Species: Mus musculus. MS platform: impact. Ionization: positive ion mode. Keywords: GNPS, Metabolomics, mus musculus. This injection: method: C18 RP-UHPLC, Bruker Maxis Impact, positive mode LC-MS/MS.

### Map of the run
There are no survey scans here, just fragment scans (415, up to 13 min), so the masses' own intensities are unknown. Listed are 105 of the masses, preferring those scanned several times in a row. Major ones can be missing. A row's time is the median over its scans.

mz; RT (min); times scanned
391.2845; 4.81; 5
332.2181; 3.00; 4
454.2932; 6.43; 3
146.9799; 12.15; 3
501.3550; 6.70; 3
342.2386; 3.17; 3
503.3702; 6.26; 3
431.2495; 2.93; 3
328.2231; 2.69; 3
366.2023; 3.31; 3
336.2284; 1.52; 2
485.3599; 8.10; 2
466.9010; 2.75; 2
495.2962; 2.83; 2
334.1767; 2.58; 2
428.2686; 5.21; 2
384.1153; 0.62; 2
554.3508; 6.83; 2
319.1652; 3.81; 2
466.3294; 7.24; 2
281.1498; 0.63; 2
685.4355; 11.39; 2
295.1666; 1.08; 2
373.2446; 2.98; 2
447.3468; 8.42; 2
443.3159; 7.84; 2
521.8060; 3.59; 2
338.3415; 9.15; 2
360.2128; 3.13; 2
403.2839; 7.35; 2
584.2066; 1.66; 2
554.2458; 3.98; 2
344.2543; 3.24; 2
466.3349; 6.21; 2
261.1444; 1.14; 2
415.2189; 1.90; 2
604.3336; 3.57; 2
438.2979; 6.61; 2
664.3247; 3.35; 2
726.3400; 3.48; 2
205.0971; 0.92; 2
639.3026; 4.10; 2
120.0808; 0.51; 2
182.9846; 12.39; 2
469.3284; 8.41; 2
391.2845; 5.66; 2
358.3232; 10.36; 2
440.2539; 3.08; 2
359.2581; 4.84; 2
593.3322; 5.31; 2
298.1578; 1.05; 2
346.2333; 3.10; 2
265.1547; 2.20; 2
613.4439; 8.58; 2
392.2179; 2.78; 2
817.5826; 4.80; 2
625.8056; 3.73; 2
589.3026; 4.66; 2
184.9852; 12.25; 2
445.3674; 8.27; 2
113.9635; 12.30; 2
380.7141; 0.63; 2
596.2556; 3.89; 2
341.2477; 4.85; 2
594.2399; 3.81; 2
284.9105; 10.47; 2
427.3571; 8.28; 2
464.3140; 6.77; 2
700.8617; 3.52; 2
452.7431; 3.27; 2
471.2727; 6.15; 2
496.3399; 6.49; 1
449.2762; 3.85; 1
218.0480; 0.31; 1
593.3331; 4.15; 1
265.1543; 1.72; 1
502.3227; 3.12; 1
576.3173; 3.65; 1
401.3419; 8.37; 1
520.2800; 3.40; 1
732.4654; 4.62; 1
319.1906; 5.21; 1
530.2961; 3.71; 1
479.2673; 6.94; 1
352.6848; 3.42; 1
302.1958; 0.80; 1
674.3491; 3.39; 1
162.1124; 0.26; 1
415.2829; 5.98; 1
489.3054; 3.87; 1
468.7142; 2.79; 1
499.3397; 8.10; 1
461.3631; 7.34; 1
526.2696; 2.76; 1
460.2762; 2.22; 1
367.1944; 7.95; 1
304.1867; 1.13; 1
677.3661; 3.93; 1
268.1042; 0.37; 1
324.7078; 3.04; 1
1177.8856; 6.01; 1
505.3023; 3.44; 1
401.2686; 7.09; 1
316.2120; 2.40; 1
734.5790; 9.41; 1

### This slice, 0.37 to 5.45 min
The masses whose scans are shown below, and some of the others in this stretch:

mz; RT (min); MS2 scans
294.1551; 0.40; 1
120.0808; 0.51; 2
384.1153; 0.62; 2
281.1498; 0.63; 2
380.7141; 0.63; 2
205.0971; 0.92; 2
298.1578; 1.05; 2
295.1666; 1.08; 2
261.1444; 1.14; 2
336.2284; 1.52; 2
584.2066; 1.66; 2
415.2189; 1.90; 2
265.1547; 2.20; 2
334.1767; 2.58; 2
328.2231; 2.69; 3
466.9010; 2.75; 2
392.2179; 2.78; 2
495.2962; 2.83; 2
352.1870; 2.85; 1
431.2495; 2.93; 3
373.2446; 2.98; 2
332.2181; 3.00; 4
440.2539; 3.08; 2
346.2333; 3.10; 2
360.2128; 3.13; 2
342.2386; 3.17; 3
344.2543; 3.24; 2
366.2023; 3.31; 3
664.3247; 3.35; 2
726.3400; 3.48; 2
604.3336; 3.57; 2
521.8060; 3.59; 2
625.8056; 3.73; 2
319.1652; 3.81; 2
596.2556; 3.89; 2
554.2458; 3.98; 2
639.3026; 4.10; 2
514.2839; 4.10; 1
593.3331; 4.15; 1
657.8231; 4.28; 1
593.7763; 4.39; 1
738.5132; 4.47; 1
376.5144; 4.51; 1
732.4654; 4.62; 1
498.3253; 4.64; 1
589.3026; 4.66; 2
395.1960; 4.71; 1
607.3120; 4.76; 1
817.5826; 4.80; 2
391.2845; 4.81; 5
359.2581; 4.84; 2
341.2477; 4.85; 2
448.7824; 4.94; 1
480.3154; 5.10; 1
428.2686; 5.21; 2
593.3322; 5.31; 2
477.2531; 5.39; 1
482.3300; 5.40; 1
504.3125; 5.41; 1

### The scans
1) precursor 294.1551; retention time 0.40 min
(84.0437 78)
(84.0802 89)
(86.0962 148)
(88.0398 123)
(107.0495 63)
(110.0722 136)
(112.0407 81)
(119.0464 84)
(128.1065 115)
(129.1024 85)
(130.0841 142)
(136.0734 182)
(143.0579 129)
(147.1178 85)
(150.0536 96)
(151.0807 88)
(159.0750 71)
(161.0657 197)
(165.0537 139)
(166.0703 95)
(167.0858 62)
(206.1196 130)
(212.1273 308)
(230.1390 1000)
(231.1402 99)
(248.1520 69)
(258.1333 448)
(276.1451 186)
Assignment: C12H24NO7+; most likely C12H23NO7 as [M+H]+. No structure assigned.
Fragment ions:
84.0437 C4H6NO+
84.0802 C5H10N+
86.0962 C5H12N+
88.0398 C3H6NO2+
107.0495 C7H7O+
128.1065 C7H14NO+
165.0537 C9H9O3+
166.0703 C5H12NO5+
212.1273 C11H18NO3+
230.1390 C11H20NO4+ loss of CH2O2 + H2O
258.1333 C12H20NO5+ loss of 2 H2O
276.1451 C12H22NO6+ loss of H2O
Chance of each structure for C12H23NO7 [M+H]+:
7% CCC(C)C(NC(C=O)C(O)C(O)C(O)CO)C(=O)O (in silico)
6% CC(C)CC(NC(C=O)C(O)C(O)C(O)CO)C(=O)O
5% CC(C)(C)C(N)C(=O)OCC(=O)C(O)C(O)C(O)CO
82% something else

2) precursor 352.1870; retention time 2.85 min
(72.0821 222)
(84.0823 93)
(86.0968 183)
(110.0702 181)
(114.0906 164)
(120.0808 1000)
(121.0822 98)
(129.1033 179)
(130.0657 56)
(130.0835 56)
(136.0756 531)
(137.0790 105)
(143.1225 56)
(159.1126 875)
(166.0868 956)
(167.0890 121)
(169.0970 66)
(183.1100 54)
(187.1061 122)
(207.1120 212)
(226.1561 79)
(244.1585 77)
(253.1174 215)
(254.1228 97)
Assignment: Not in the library, but it fragments like Ser-phe (NC(CO)C(=O)NC(Cc1ccccc1)C(=O)O) offset by +99.0684 = +C5H9NO. That gives C17H25N3O5 ([M+H]+). The formula is firmer than the structure.
Fragment ions:
86.0968 C5H12N+
120.0808 C8H10N+
136.0756 C8H10NO+
159.1126 C7H15N2O2+
166.0868 C9H12NO2+
207.1120 C11H15N2O2+
253.1174 C12H17N2O4+ loss of C5H9NO

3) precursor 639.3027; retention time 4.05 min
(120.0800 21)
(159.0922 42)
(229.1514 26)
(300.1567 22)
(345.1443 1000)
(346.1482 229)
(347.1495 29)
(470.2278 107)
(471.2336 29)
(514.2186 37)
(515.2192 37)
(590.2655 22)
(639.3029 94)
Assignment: C33H43N4O9+; most likely C33H42N4O9 as [M+H]+. No structure assigned.
Fragment ions:
159.0922 C10H11N2+
345.1443 C18H21N2O5+
470.2278 C25H32N3O6+
639.3029 precursor

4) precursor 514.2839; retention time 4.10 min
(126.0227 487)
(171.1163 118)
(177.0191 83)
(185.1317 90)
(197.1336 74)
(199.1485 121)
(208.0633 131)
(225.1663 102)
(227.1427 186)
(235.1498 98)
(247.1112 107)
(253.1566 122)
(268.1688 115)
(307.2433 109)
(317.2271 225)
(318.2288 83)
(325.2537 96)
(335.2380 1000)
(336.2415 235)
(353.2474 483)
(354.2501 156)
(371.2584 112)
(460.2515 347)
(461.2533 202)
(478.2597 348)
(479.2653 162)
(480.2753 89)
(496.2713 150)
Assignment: Tentatively 7-oxo-taurodeoxycholate, CC(CCC(=O)NCCS(=O)(=O)O)C1CCC2C3C(=O)CC4CC(O)CCC4(C)C3CC(O)C12C (C26H43NO7S, [M+H]+). Likely class: Steroids and steroid derivatives.
Fragment ions:
126.0227 C2H8NO3S+
171.1163 C13H15+
177.0191 C9H5O4+
185.1317 C14H17+
199.1485 C15H19+
208.0633 C7H14NO4S+
225.1663 C14H25S+
227.1427 C16H19O+
247.1112 C18H15O+
268.1688 C18H22NO+
317.2271 C24H29+
325.2537 C23H33O+
335.2380 C24H31O+
353.2474 C24H33O2+
371.2584 C24H35O3+
460.2515 C26H38NO4S+ loss of 3 H2O
496.2713 C26H42NO6S+ loss of H2O
Chance of each structure for C26H43NO7S [M+H]+:
69% 7-oxo-taurodeoxycholate, CC(CCC(=O)NCCS(=O)(=O)O)C1CCC2C3C(=O)CC4CC(O)CCC4(C)C3CC(O)C12C
31% something else

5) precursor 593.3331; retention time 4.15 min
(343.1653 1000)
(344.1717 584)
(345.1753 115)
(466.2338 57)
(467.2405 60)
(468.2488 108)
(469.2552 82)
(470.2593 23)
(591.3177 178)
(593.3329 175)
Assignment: C33H45N4O6+; most likely C33H44N4O6 as [M+H]+. No structure assigned. Likely class: Tetrapyrroles and derivatives.
Fragment ions:
343.1653 C19H23N2O4+
344.1717 C19H24N2O4+•
466.2338 C26H32N3O5+
468.2488 C26H34N3O5+
593.3329 precursor
Chance of each structure for C33H44N4O6 [M+H]+:
12% CCC1=C(C)C(=O)NC1CC1=NC(=Cc2[nH]c(CC3NC(=O)C(CC)C3C)c(C)c2CCC(=O)O)C(CCC(=O)O)=C1C (in silico)
4% CCC=C(C)C(Cc1[nH]c(C=C2N=C(CC3NC(=O)C(C)=C3CC)C(C)=C2CCC(=O)O)c(CCC(=O)O)c1C)NC=O
84% something else

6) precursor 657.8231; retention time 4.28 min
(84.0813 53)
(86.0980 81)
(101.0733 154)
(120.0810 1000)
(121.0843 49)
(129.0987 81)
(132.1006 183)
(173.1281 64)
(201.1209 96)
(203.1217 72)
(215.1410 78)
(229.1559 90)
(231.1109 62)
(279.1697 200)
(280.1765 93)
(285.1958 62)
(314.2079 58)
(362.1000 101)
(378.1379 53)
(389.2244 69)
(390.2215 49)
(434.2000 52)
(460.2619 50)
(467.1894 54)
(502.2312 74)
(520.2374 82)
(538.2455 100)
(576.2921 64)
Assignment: By mass alone: 120.0810 C8H10N+, 84.0813 C5H10N+.

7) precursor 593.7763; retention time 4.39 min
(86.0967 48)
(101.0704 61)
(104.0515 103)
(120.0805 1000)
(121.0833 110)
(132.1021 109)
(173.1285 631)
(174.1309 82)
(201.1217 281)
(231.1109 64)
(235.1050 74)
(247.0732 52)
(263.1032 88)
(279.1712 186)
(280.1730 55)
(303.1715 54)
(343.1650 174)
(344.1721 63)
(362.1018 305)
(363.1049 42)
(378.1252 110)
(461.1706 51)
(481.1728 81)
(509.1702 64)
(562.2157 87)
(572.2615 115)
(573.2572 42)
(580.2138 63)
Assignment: By mass alone: 173.1285 C8H17N2O2+, 132.1021 C6H14NO2+, 120.0805 C8H10N+, 101.0704 C4H9N2O+.

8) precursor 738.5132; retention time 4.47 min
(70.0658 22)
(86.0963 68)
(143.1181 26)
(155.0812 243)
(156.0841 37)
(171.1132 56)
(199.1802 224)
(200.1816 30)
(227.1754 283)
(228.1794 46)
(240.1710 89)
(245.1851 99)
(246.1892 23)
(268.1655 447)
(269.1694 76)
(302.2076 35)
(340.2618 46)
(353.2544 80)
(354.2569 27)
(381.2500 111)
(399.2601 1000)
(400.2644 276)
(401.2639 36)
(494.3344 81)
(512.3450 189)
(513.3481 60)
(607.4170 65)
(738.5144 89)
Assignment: C37H68N7O8+; most likely C37H67N7O8 as [M+H]+. No structure assigned.
Fragment ions:
86.0963 C5H12N+
155.0812 C7H11N2O2+
171.1132 C8H15N2O2+
199.1802 C11H23N2O+
227.1754 C12H23N2O2+
240.1710 C12H22N3O2+
245.1851 C12H25N2O3+
268.1655 C13H22N3O3+
381.2500 C19H33N4O4+
399.2601 C19H35N4O5+
494.3344 C25H44N5O5+
512.3450 C25H46N5O6+
607.4170 C31H55N6O6+
738.5144 precursor

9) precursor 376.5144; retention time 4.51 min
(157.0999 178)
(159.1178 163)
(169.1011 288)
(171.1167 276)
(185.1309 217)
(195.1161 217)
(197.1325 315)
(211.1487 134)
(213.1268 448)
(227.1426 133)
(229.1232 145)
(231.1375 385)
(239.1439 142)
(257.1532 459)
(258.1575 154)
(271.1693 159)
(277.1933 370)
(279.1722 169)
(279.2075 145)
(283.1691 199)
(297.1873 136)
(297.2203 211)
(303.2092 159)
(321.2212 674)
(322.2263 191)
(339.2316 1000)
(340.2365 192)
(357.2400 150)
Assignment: By mass alone: 171.1167 C13H15+, 169.1011 C13H13+.

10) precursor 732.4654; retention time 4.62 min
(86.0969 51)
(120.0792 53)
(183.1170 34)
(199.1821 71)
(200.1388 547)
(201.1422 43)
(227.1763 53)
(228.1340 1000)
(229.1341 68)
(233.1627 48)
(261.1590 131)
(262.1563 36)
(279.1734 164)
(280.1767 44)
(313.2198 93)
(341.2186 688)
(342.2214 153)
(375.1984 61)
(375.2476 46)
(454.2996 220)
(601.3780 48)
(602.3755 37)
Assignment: C37H62N7O8+; most likely C37H61N7O8 as [M+H]+. No structure assigned. Likely class: Carboxylic acids and derivatives.
Fragment ions:
86.0969 C5H12N+
200.1388 C9H18N3O2+
227.1763 C12H23N2O2+
228.1340 C10H18N3O3+
229.1341 C14H17N2O+
261.1590 C15H21N2O2+
279.1734 C20H23O+
313.2198 C10H29N6O5+
341.2186 C16H29N4O4+
375.1984 C14H27N6O6+

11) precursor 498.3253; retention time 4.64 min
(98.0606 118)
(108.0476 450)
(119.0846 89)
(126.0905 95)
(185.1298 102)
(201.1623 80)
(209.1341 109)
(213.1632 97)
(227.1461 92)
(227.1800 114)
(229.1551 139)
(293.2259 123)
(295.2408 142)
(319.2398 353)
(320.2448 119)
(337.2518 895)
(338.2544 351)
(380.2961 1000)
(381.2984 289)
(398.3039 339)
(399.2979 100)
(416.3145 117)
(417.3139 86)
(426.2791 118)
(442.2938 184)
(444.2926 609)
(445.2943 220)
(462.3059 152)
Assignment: Tentatively CC(CCC(=O)NCCS(C)=O)C1CCC2C3C(O)CC4CC(O)CCC4(C)C3CC(O)C12C (C27H47NO5S, [M+H]+).
Fragment ions:
98.0606 C5H8NO+
108.0476 C3H10NOS+
119.0846 C9H11+
126.0905 C7H12NO+
213.1632 C16H21+
227.1461 C13H23OS+
227.1800 C17H23+
337.2518 C24H33O+
380.2961 C26H38NO+
398.3039 C26H40NO2+
416.3145 C26H42NO3+
426.2791 C24H42O4S+•
444.2926 C27H42NO2S+ loss of 3 H2O
Chance of each structure for C27H47NO5S [M+H]+:
51% CC(CCC(=O)NCCS(C)=O)C1CCC2C3C(O)CC4CC(O)CCC4(C)C3CC(O)C12C
49% something else

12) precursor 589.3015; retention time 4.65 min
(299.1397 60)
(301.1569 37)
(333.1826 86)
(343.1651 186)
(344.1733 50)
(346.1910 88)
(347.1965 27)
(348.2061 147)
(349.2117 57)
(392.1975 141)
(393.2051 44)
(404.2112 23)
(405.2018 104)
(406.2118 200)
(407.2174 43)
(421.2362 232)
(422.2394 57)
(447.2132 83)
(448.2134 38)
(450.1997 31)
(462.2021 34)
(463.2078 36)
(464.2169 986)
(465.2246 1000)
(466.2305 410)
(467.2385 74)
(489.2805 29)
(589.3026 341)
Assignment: C33H41N4O6+; most likely C33H40N4O6 as [M+H]+. No structure assigned. Likely class: Tetrapyrroles and derivatives.
Fragment ions:
299.1397 C17H19N2O3+
343.1651 C19H23N2O4+
346.1910 C22H24N3O+
348.2061 C22H26N3O+
392.1975 C23H26N3O3+
393.2051 C25H29O4+
405.2018 C21H29N2O6+
406.2118 C24H28N3O3+
421.2362 C27H33O4+
464.2169 C26H30N3O5+
465.2246 C26H31N3O5+•
589.3026 precursor
Chance of each structure for C33H40N4O6 [M+H]+:
13% CC=C1C(=CC2=NC(=Cc3[nH]c(CC4NC(=O)C(CC)=C4C)c(C)c3CCC(=O)O)C(CCC(=O)O)=C2C)NC(=O)C1C (in silico)
87% something else

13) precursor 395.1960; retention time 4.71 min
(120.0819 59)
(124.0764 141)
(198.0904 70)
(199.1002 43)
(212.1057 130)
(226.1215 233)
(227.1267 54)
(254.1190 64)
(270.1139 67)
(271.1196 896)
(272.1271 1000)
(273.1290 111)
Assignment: Tentative composition C23H27N2O4+.
Fragment ions:
124.0764 C7H10NO+
198.0904 C13H12NO+
271.1196 C16H17NO3+•
272.1271 C16H18NO3+

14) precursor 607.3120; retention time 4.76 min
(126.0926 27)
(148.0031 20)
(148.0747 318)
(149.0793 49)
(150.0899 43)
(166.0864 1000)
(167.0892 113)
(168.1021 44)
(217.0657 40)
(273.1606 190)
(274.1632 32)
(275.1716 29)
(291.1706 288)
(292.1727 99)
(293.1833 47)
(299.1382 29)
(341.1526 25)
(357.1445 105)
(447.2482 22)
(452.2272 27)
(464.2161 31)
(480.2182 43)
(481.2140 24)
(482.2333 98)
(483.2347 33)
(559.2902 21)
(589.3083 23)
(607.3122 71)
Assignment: C33H43N4O7+; most likely C33H42N4O7 as [M+H]+. No structure assigned. Likely class: Tetrapyrroles and derivatives.
Fragment ions:
166.0864 C9H12NO2+
168.1021 C9H14NO2+
273.1606 C16H21N2O2+
291.1706 C16H23N2O3+
357.1445 C19H21N2O5+
480.2182 C31H30NO4+
482.2333 C31H32NO4+
607.3122 precursor

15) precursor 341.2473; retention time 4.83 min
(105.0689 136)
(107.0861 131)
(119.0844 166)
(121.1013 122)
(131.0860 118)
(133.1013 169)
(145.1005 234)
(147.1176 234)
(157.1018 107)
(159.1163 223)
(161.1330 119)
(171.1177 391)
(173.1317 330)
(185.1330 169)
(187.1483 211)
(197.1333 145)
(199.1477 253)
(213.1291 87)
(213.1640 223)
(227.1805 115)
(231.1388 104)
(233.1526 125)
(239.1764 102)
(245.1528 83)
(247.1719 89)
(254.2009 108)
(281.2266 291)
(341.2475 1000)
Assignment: C23H33O2+; most likely C23H36O4 as [M+H-2H2O]+. No structure assigned.
Fragment ions:
105.0689 C8H9+
107.0861 C8H11+
121.1013 C9H13+
131.0860 C10H11+
133.1013 C10H13+
145.1005 C11H13+
147.1176 C11H15+
157.1018 C12H13+
159.1163 C12H15+
161.1330 C12H17+
171.1177 C13H15+
173.1317 C13H17+
185.1330 C14H17+
187.1483 C14H19+
197.1333 C15H17+
199.1477 C15H19+
213.1640 C16H21+
231.1388 C15H19O2+
233.1526 C15H21O2+
245.1528 C16H21O2+ loss of C7H12
281.2266 C21H29+ loss of C2H4O2
341.2475 precursor
Chance of each structure for C23H36O4 [M+H-2H2O]+:
8% CC(CC(=O)O)C1CCC2C3C=CC4CC(O)CCC4(C)C3CC(O)C12C
3% CC(CC(=O)O)C1C=CC2C3C(O)CC4CC(O)CCC4(C)C3CCC12C (in silico)
89% something else

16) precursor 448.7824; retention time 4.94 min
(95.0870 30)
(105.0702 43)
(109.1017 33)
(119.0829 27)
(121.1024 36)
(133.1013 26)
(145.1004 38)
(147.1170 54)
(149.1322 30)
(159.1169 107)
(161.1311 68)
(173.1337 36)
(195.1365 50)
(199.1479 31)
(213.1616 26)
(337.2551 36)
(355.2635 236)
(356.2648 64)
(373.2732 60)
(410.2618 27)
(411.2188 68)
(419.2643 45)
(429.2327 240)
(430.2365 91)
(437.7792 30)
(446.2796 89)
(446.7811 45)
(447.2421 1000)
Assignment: By mass alone: 159.1169 C12H15+, 147.1170 C11H15+.

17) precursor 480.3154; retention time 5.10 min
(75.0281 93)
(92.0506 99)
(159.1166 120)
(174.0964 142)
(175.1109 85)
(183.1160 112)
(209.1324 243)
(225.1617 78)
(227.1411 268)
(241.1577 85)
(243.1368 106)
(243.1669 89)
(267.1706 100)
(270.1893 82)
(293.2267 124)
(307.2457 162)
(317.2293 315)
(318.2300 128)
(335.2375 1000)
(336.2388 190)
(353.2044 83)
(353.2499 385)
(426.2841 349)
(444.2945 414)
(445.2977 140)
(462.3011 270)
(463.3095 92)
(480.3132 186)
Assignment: Likely CSCCNC(=O)CCC(C)C1CCC2C3C(=O)CC4CC(O)CCC4(C)C3CC(O)C12C (C27H45NO4S, [M+H]+).
Fragment ions:
159.1166 C12H15+
175.1109 C12H15O+
183.1160 C14H15+
209.1324 C16H17+
241.1577 C17H21O+
243.1368 C16H19O2+
270.1893 C15H28NOS+
307.2457 C20H35S+
317.2293 C21H33S+
335.2375 C24H31O+
353.2499 C21H37O2S+
426.2841 C27H40NOS+ loss of 3 H2O
444.2945 C27H42NO2S+ loss of 2 H2O
480.3132 precursor
Chance of each structure for C27H45NO4S [M+H]+:
73% CSCCNC(=O)CCC(C)C1CCC2C3C(=O)CC4CC(O)CCC4(C)C3CC(O)C12C
27% something else

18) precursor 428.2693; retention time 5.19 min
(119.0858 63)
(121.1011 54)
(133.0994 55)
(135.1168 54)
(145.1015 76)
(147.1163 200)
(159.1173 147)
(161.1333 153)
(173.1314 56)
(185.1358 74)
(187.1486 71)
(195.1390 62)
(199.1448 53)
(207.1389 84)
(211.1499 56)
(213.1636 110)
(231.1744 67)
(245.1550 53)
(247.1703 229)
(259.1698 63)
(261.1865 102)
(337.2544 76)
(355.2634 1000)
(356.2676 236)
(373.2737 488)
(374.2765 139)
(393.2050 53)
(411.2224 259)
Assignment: By mass alone: 159.1173 C12H15+, 147.1163 C11H15+, 145.1015 C11H13+, 135.1168 C10H15+, 121.1011 C9H13+, 119.0858 C9H11+.

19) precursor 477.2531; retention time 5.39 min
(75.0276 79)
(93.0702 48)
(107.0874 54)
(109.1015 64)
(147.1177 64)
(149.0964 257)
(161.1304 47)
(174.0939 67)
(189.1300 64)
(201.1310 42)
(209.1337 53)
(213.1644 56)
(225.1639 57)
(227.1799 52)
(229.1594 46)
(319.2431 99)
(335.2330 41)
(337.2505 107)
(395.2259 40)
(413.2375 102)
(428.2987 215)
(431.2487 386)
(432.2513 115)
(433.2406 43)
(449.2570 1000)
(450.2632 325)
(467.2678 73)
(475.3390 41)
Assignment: Mass differences fit CO to 449.2570, CH2O2 to 431.2487, CH2O2 + H2O to 413.2375. By mass alone: 149.0964 C10H13O+, 109.1015 C8H13+.

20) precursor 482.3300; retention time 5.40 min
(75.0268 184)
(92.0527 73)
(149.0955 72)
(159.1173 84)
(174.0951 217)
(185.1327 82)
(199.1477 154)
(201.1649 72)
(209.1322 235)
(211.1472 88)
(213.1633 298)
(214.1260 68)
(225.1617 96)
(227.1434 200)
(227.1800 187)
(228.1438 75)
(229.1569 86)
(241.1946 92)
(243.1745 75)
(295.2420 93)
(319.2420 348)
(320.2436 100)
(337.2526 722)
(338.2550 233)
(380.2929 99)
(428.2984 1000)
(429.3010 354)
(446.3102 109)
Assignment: Tentatively CSCCNC(=O)CCC(C)C1CCC2C3C(O)CC4CC(O)CCC4(C)C3CC(O)C12C (C27H47NO4S, [M+H]+).
Fragment ions:
75.0268 C3H7S+
92.0527 C3H10NS+
149.0955 C10H13O+
159.1173 C12H15+
174.0951 C8H16NOS+
185.1327 C14H17+
199.1477 C15H19+
209.1322 C16H17+
211.1472 C16H19+
213.1633 C16H21+
214.1260 C11H20NOS+
227.1434 C16H19O+
227.1800 C17H23+
241.1946 C18H25+
243.1745 C17H23O+
319.2420 C24H31+
337.2526 C24H33O+
428.2984 C27H42NOS+ loss of 3 H2O
446.3102 C27H44NO2S+ loss of 2 H2O
Chance of each structure for C27H47NO4S [M+H]+:
53% CSCCNC(=O)CCC(C)C1CCC2C3C(O)CC4CC(O)CCC4(C)C3CC(O)C12C
9% CSCCNC(=O)CCC(C)C1CCC2C3C(O)C(O)C4CC(O)CCC4(C)C3CCC12C
38% something else

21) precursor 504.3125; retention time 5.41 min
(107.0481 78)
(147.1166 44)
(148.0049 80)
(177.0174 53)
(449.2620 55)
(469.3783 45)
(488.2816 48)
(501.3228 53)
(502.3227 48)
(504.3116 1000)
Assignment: Elutes with scan 20, and together they fit one molecule, C27H47NO4S, as [M+H]+ there and [M+Na]+ here. The ion is then C27H47NNaO4S+.

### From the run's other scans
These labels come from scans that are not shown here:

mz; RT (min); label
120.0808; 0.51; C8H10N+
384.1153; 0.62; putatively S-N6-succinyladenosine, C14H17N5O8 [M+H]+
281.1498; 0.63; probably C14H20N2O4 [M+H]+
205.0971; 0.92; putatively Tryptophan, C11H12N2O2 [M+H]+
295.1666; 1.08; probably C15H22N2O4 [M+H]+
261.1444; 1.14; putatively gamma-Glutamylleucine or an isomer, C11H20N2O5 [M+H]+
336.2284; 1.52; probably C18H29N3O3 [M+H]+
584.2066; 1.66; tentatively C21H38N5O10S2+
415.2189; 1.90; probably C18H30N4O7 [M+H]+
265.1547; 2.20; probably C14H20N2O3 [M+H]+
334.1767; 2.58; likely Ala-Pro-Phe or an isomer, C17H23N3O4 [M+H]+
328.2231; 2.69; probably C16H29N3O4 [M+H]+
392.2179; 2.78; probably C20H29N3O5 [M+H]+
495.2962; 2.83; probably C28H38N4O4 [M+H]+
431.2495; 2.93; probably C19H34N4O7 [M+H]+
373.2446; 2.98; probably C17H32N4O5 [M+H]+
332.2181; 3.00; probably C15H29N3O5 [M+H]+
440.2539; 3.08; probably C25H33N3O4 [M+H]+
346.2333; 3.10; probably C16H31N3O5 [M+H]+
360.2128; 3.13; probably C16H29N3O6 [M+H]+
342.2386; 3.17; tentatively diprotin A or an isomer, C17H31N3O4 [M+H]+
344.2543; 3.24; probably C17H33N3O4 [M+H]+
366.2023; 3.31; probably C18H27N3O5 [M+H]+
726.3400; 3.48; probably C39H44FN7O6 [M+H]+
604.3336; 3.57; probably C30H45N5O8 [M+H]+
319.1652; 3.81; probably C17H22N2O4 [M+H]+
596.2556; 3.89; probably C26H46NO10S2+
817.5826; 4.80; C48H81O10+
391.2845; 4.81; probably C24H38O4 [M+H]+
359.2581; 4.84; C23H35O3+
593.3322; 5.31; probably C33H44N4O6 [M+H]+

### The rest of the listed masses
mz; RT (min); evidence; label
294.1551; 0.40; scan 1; probably C12H23NO7 [M+H]+
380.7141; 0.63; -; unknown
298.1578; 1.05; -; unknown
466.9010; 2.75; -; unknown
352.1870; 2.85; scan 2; probably C17H25N3O5 [M+H]+
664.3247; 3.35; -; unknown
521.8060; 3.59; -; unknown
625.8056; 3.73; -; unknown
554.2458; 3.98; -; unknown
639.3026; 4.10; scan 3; probably C33H42N4O9 [M+H]+
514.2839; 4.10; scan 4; tentatively 7-oxo-taurodeoxycholate, C26H43NO7S [M+H]+
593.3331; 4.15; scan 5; probably C33H44N4O6 [M+H]+
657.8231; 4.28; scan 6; unknown
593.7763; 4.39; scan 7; unknown
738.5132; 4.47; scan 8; probably C37H67N7O8 [M+H]+
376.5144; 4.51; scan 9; unknown
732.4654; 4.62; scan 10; probably C37H61N7O8 [M+H]+
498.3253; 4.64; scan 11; tentatively CC(CCC(=O)NCCS(C)=O)C1CCC2C3C(O)CC4CC(O)CCC4(C)C3CC(O)C12C, C27H47NO5S [M+H]+
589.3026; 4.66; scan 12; probably C33H40N4O6 [M+H]+
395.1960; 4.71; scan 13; tentatively C23H27N2O4+
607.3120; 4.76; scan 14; probably C33H42N4O7 [M+H]+
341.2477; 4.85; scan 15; probably C23H36O4 [M+H-2H2O]+
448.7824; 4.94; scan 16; unknown
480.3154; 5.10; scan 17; likely CSCCNC(=O)CCC(C)C1CCC2C3C(=O)CC4CC(O)CCC4(C)C3CC(O)C12C, C27H45NO4S [M+H]+
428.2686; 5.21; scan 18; unknown
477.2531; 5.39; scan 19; unknown
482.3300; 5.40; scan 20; tentatively CSCCNC(=O)CCC(C)C1CCC2C3C(O)CC4CC(O)CCC4(C)C3CC(O)C12C, C27H47NO4S [M+H]+
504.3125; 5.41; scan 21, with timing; probably [M+Na]+ of the molecule that gives 482.3300 (C27H47NO4S)

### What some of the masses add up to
- At 5.40 min, 2 masses probably come from one molecule, tentatively CSCCNC(=O)CCC(C)C1CCC2C3C(O)CC4CC(O)CCC4(C)C3CC(O)C12C (C27H47NO4S): 482.3300 [M+H]+ and 504.3125 [M+Na]+.